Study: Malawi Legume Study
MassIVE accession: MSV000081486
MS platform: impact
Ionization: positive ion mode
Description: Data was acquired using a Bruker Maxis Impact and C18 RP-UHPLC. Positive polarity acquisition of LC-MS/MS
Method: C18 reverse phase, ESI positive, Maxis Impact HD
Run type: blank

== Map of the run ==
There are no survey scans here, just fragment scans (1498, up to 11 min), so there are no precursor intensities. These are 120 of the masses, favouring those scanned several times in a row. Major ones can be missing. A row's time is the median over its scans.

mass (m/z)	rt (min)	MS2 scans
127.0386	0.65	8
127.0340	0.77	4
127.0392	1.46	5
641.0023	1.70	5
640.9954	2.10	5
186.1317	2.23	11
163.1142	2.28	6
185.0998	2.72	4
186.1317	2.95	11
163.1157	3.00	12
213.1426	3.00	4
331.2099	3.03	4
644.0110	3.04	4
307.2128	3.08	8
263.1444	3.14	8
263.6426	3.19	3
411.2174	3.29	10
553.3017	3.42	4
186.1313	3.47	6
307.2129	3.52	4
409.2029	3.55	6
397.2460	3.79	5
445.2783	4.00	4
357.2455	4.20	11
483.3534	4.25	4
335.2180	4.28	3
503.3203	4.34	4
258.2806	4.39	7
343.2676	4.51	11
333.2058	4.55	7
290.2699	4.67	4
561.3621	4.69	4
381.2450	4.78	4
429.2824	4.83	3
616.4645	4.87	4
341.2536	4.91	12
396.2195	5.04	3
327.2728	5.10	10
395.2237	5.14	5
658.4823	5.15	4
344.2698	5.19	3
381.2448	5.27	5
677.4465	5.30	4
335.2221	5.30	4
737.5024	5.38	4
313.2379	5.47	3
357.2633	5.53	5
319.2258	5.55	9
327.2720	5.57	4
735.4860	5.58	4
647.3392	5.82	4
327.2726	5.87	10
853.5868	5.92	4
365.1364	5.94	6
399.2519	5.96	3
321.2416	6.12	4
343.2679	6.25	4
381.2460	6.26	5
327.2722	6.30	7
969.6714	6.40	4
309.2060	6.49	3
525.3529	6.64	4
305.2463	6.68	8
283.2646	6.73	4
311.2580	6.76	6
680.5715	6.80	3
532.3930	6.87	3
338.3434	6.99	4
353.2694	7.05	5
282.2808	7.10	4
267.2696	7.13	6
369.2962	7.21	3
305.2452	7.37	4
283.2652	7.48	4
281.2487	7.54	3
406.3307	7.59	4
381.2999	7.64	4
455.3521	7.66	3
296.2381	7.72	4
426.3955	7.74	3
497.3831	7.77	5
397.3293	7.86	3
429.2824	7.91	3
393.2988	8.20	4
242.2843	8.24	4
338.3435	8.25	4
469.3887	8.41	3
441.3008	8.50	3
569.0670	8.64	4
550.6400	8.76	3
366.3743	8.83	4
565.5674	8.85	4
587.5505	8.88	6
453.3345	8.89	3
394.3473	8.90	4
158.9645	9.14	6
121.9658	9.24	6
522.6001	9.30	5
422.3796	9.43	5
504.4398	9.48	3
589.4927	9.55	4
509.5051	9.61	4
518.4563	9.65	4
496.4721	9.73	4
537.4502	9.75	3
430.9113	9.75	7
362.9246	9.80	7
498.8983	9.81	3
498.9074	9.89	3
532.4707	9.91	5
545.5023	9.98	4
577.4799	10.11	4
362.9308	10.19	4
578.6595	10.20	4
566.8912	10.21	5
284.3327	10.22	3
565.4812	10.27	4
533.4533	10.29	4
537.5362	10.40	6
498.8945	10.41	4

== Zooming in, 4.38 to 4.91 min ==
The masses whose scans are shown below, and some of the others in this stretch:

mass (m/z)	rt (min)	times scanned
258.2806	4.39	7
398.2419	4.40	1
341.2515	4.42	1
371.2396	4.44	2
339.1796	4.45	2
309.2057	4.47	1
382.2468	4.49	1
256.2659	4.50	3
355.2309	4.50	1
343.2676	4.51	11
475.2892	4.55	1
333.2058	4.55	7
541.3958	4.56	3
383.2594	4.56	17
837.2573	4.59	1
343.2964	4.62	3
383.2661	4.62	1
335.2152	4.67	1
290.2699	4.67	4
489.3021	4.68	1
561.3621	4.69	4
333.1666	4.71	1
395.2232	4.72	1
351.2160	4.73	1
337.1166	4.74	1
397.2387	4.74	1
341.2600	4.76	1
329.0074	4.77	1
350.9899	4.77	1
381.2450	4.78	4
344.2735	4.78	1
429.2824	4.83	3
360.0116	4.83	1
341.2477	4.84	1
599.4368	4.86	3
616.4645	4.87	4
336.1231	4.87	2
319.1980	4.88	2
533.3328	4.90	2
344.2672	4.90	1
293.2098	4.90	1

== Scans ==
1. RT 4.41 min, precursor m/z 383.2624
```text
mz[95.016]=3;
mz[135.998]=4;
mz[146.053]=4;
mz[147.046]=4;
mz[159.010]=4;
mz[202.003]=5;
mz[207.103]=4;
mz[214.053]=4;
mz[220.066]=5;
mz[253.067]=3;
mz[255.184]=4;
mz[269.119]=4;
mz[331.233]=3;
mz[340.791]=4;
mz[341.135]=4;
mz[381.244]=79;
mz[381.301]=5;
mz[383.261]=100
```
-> Formula candidates: C22H39O3S+ 0.16.

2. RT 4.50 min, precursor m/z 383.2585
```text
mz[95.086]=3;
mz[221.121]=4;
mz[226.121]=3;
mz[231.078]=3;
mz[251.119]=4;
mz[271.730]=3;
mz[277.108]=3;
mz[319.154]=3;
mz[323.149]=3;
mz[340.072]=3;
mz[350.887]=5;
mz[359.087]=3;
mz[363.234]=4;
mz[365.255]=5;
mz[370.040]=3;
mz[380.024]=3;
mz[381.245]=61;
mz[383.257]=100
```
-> Ion formula probably C25H35O3+.

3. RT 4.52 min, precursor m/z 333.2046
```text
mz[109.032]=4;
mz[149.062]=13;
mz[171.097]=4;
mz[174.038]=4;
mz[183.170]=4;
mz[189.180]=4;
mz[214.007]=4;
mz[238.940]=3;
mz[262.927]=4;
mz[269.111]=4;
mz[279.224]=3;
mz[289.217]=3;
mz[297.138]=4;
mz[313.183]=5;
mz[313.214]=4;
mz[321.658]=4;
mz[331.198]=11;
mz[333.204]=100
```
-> Ion formula probably C20H29O4+. This scan alone may not settle the call.

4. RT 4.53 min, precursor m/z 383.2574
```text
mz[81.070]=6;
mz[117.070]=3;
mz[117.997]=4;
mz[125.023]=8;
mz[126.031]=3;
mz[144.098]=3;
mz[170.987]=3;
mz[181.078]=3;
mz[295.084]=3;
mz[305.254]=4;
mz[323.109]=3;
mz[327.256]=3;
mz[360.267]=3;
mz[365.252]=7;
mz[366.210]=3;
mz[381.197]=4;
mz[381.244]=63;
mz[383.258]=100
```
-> Ion formula probably C25H35O3+.

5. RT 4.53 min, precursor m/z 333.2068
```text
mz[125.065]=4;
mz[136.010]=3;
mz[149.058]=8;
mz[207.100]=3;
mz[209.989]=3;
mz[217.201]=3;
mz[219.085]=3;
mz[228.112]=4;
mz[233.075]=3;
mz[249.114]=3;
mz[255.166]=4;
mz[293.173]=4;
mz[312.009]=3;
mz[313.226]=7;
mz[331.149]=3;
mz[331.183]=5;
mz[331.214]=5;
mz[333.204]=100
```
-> Ion formula probably C20H29O4+.

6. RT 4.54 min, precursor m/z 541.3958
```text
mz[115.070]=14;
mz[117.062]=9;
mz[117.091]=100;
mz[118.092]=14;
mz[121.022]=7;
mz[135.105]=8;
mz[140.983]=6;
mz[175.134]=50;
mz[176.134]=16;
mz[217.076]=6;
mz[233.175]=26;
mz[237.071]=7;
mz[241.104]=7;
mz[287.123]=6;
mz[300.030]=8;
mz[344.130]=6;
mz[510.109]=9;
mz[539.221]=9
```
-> Likely PPG (9), CC(O)COC(C)COC(C)COC(C)COC(C)COC(C)COC(C)COC(C)COC(C)CO (C27H56O10, [M+H]+). (p = 0.83). Class: Organooxygen compounds.
Annotated peaks: 233.175: C12H25O4+ | 175.134: C9H19O3+ | 117.091: C6H13O2+
Ranked candidates for C27H56O10 [M+H]+: 83% PPG (9), CC(O)COC(C)COC(C)COC(C)COC(C)COC(C)COC(C)COC(C)COC(C)CO | 17% none of these

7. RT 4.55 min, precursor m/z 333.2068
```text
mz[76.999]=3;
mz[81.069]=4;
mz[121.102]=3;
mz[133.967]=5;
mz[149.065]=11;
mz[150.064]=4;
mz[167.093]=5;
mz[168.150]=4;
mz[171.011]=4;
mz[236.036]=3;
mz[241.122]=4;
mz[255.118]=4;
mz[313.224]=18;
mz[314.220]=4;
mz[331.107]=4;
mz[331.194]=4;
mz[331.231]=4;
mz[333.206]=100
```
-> Ion formula probably C20H29O4+.

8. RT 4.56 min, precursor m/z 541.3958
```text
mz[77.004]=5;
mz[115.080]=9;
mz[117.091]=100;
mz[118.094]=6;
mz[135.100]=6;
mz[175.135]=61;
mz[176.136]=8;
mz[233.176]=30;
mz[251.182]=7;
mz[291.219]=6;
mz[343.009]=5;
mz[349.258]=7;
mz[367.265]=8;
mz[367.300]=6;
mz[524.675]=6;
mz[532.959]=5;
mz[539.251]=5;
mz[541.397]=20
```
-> Likely PPG (9), CC(O)COC(C)COC(C)COC(C)COC(C)COC(C)COC(C)COC(C)COC(C)CO (C27H56O10, [M+H]+). This scan alone may not settle the call. (p = 0.79).
Annotated peaks: 541.397: C27H57O10+ precursor | 349.258: C18H37O6+ | 291.219: C15H31O5+ | 233.176: C12H25O4+ | 135.100: C6H15O3+ | 117.091: C6H13O2+
Ranked candidates for C27H56O10 [M+H]+: 79% PPG (9), CC(O)COC(C)COC(C)COC(C)COC(C)COC(C)COC(C)COC(C)COC(C)CO | 21% none of these

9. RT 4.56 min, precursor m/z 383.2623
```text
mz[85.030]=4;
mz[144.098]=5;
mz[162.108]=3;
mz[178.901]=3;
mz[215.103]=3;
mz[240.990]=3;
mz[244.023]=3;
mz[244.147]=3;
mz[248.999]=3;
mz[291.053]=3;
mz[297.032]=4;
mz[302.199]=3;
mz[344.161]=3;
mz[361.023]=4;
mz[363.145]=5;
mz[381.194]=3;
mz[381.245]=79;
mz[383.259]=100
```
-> Formula candidates: C22H39O3S+ 0.09.

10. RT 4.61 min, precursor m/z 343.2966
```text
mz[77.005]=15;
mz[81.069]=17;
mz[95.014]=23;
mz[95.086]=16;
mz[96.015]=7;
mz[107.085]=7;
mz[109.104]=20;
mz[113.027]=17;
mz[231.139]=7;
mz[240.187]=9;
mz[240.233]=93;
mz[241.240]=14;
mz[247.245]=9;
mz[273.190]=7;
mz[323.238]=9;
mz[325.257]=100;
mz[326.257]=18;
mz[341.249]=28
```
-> Ion formula probably C19H39N2O3+.

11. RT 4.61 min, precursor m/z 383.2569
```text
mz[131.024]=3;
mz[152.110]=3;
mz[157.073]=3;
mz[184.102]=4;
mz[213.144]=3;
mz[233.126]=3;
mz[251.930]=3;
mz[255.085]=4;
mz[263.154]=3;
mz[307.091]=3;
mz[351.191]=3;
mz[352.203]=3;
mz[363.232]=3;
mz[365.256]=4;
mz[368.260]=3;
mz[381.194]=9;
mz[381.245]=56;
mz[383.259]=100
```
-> Formula candidates: C25H35O3+ 0.10.

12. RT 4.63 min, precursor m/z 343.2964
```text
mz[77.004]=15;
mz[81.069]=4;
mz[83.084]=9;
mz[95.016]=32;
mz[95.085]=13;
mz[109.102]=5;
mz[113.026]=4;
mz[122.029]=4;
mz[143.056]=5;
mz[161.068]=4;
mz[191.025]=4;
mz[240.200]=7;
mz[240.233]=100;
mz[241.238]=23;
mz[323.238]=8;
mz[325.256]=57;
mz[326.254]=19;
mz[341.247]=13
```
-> The ion is C19H39N2O3+.

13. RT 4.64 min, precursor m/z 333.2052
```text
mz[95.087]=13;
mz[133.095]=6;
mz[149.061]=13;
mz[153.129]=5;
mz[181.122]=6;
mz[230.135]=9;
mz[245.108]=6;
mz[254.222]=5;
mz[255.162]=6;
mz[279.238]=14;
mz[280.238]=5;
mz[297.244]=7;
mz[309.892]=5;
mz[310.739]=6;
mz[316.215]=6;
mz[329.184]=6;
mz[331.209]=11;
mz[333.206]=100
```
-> Ion formula probably C20H29O4+. This scan alone may not settle the call.

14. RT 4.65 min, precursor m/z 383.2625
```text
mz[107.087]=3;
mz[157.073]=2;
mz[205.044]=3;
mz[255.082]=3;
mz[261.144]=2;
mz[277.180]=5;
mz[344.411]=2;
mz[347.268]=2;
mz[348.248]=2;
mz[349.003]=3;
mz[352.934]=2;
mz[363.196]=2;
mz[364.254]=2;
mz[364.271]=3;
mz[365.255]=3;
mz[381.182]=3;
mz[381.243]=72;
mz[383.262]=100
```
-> Formula candidates: C22H39O3S+ 0.09.

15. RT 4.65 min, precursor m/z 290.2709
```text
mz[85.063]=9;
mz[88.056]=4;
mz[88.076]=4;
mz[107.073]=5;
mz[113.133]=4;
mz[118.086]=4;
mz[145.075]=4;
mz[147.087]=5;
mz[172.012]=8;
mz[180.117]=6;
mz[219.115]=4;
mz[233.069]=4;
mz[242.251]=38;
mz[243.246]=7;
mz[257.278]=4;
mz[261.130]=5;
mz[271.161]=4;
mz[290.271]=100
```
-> Ion formula probably C16H36NO3+. This scan alone may not settle the call.

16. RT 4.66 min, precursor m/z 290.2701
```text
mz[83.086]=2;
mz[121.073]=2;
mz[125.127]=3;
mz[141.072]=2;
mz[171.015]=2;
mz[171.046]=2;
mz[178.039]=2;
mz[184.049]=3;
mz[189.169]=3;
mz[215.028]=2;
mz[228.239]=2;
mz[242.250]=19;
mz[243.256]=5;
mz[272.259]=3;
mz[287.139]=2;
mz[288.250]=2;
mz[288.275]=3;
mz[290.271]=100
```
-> Ion formula probably C16H36NO3+.

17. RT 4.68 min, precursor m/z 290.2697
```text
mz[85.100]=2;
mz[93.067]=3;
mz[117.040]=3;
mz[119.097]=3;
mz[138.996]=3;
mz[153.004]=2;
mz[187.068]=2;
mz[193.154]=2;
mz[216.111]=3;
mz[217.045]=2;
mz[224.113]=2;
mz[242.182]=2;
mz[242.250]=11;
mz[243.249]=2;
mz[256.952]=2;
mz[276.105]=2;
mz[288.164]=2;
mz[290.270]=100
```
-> Ion formula probably C16H36NO3+.

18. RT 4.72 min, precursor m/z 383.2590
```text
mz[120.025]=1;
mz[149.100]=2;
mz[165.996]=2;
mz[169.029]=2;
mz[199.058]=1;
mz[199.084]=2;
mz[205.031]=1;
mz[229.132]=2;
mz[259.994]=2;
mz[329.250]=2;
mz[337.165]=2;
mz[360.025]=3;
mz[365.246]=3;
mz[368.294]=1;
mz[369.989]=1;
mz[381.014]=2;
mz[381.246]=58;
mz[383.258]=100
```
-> Ion formula probably C25H35O3+.

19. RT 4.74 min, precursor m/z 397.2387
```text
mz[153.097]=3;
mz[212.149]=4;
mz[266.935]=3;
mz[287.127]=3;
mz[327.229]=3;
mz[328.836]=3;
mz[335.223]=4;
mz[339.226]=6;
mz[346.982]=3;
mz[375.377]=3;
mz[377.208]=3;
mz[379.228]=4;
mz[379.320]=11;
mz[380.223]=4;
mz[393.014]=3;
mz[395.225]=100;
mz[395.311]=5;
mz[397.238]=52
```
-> Formula candidates: C25H33O4+ 0.55. Top candidate: [M+H]+ of C25H32O4.

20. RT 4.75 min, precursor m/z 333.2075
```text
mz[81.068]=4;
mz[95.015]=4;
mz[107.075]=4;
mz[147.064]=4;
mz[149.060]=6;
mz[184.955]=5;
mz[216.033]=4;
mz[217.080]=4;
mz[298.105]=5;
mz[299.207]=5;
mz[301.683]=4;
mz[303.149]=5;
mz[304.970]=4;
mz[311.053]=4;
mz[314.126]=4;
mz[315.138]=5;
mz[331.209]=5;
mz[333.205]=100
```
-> Ion formula probably C20H29O4+. This scan alone may not settle the call.

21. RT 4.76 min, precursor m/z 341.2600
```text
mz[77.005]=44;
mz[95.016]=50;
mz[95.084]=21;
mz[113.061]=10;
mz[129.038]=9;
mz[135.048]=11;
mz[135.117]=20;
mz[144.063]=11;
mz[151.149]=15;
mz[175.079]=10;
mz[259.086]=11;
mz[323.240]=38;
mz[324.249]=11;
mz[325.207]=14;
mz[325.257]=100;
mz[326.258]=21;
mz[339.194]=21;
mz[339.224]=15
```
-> Fragments with one fitting formula: 151.149 C11H19+, 135.117 C10H15+.

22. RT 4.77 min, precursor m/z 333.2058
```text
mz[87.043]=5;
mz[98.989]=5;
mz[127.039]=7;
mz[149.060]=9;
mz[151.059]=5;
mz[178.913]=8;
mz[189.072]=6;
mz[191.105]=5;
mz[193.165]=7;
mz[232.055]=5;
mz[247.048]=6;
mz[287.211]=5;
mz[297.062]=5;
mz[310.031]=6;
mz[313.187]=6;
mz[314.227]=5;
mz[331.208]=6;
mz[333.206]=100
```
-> Ion formula probably C20H29O4+.

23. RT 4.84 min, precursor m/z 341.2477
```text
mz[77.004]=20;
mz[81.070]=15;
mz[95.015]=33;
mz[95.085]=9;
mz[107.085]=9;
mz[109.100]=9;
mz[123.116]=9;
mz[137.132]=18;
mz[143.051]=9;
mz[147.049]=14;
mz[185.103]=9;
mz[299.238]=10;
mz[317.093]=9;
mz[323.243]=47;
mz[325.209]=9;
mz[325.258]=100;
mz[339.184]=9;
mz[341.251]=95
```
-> Ion formula probably C23H33O2+. Much of the strong signal is not assigned to this ion.

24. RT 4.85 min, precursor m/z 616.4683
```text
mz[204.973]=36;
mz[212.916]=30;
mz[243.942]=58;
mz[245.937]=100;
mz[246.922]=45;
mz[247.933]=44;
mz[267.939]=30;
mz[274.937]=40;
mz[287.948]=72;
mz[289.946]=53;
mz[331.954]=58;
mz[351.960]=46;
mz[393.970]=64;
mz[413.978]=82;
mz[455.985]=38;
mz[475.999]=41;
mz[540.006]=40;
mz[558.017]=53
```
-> Ion formula probably C30H66NO11+. This scan alone may not settle the call. Much of the strong signal is not assigned to this ion.

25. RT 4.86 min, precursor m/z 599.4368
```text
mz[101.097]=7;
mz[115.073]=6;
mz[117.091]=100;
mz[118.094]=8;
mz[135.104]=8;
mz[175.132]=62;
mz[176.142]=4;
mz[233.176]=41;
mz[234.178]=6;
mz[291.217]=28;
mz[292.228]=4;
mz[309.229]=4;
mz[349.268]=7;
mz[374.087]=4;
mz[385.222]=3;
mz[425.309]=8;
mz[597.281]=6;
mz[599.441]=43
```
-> [M+H]+ of C30H62O11: PPG (10), CC(O)COC(C)COC(C)COC(C)COC(C)COC(C)COC(C)COC(C)COC(C)COC(C)CO, or an isomer much like it. (p = 0.93). Class: Organooxygen compounds.
Annotated peaks: 599.441: C30H63O11+ precursor | 425.309: C21H45O8+ | 309.229: C15H33O6+ | 291.217: C15H31O5+ | 233.176: C12H25O4+ | 175.132: C9H19O3+ | 117.091: C6H13O2+ | 101.097: C6H13O+
Ranked candidates for C30H62O11 [M+H]+: 42% PPG (10), CC(O)COC(C)COC(C)COC(C)COC(C)COC(C)COC(C)COC(C)COC(C)COC(C)CO | 13% CC(O)COC(C)COC(C)COC(C)COC(C)COCC(C)OCC(C)OCC(C)OCC(C)OCC(C)O | 45% none of these

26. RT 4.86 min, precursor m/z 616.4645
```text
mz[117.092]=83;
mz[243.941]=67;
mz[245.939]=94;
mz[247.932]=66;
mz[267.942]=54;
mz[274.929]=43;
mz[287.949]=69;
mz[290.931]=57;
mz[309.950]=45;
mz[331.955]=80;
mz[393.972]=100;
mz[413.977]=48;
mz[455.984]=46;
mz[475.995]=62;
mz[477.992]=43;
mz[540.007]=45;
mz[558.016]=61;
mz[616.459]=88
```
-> Comes out with scan 25, and the two masses fit one molecule, C30H62O11, as [M+H]+ there and [M+NH4]+ here. That would make the ion C30H66NO11+.

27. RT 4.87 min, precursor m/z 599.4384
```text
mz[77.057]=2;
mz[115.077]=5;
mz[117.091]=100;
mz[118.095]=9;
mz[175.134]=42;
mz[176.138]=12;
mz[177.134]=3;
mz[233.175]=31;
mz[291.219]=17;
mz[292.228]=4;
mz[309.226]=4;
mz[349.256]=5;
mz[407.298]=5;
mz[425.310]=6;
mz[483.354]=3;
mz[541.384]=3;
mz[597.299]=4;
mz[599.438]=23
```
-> [M+H]+ of C30H62O11: PPG (10), CC(O)COC(C)COC(C)COC(C)COC(C)COC(C)COC(C)COC(C)COC(C)COC(C)CO, or an isomer much like it. (p = 0.95). Class: Organooxygen compounds.
Annotated peaks: 599.438: C30H63O11+ precursor | 425.310: C21H45O8+ | 407.298: C21H43O7+ | 309.226: C15H33O6+ | 233.175: C12H25O4+ | 175.134: C9H19O3+ | 117.091: C6H13O2+
Ranked candidates for C30H62O11 [M+H]+: 43% PPG (10), CC(O)COC(C)COC(C)COC(C)COC(C)COC(C)COC(C)COC(C)COC(C)COC(C)CO | 13% CC(O)COC(C)COC(C)COC(C)COC(C)COCC(C)OCC(C)OCC(C)OCC(C)OCC(C)O | 44% none of these

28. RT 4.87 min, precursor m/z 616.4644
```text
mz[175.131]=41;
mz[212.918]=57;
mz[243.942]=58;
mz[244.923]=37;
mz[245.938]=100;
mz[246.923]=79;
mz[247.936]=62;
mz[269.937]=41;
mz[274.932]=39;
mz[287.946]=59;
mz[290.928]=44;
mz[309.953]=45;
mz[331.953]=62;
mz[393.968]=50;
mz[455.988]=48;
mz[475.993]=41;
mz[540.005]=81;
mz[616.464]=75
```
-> Appears at about the same time as scan 25, and together they fit one molecule, C30H62O11, as [M+H]+ there and [M+NH4]+ here. That would make the ion C30H66NO11+.

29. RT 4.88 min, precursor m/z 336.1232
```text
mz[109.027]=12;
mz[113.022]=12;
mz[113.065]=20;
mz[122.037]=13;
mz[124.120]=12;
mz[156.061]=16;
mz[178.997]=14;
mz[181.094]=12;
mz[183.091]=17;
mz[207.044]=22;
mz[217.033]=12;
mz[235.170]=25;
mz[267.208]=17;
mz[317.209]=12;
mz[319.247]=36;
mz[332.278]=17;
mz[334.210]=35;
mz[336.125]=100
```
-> Ion formula probably C18H19NNaO4+. Another ion of the same compound would help confirm this.

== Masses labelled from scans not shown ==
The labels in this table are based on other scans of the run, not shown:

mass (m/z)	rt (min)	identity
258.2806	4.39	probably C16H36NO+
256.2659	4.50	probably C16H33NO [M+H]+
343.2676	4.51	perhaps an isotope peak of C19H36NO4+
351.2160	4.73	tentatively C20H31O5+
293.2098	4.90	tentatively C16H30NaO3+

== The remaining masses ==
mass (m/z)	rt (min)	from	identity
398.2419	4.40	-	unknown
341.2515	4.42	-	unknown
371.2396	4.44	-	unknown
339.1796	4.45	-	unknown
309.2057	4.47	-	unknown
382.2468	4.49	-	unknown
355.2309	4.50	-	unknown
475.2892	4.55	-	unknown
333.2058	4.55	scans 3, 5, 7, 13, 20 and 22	tentatively C20H29O4+
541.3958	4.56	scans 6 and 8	likely PPG (9), C27H56O10 [M+H]+, usually a lab contaminant
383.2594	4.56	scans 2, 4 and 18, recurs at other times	tentatively C25H35O3+ (perhaps background, or a peak's tail)
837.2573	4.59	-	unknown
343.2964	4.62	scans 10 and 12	tentatively C19H39N2O3+
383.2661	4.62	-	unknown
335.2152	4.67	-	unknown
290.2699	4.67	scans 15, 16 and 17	tentatively C16H36NO3+
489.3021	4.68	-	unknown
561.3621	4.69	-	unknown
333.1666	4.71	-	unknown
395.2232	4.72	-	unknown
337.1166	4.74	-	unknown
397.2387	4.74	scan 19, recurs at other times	unknown (perhaps background, or a peak's tail)
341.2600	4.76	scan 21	unknown
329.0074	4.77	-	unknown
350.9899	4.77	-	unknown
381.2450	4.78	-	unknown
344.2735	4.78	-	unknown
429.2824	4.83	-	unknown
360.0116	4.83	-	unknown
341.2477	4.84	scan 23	tentatively C23H33O2+ (the spectrum may be mixed)
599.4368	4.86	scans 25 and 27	PPG (10) or an isomer, C30H62O11 [M+H]+, usually a lab contaminant
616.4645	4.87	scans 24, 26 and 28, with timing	probably [M+NH4]+ of the molecule that gives 599.4368 (PPG (10) or an isomer), usually a lab contaminant
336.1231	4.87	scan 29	tentatively C18H19NNaO4+
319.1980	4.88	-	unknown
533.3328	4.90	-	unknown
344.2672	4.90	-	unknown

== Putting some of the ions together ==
- At 4.86 min, 2 masses probably come from one molecule, PPG (10) or an isomer (C30H62O11), usually a lab contaminant: 599.4368 [M+H]+ and 616.4645 [M+NH4]+.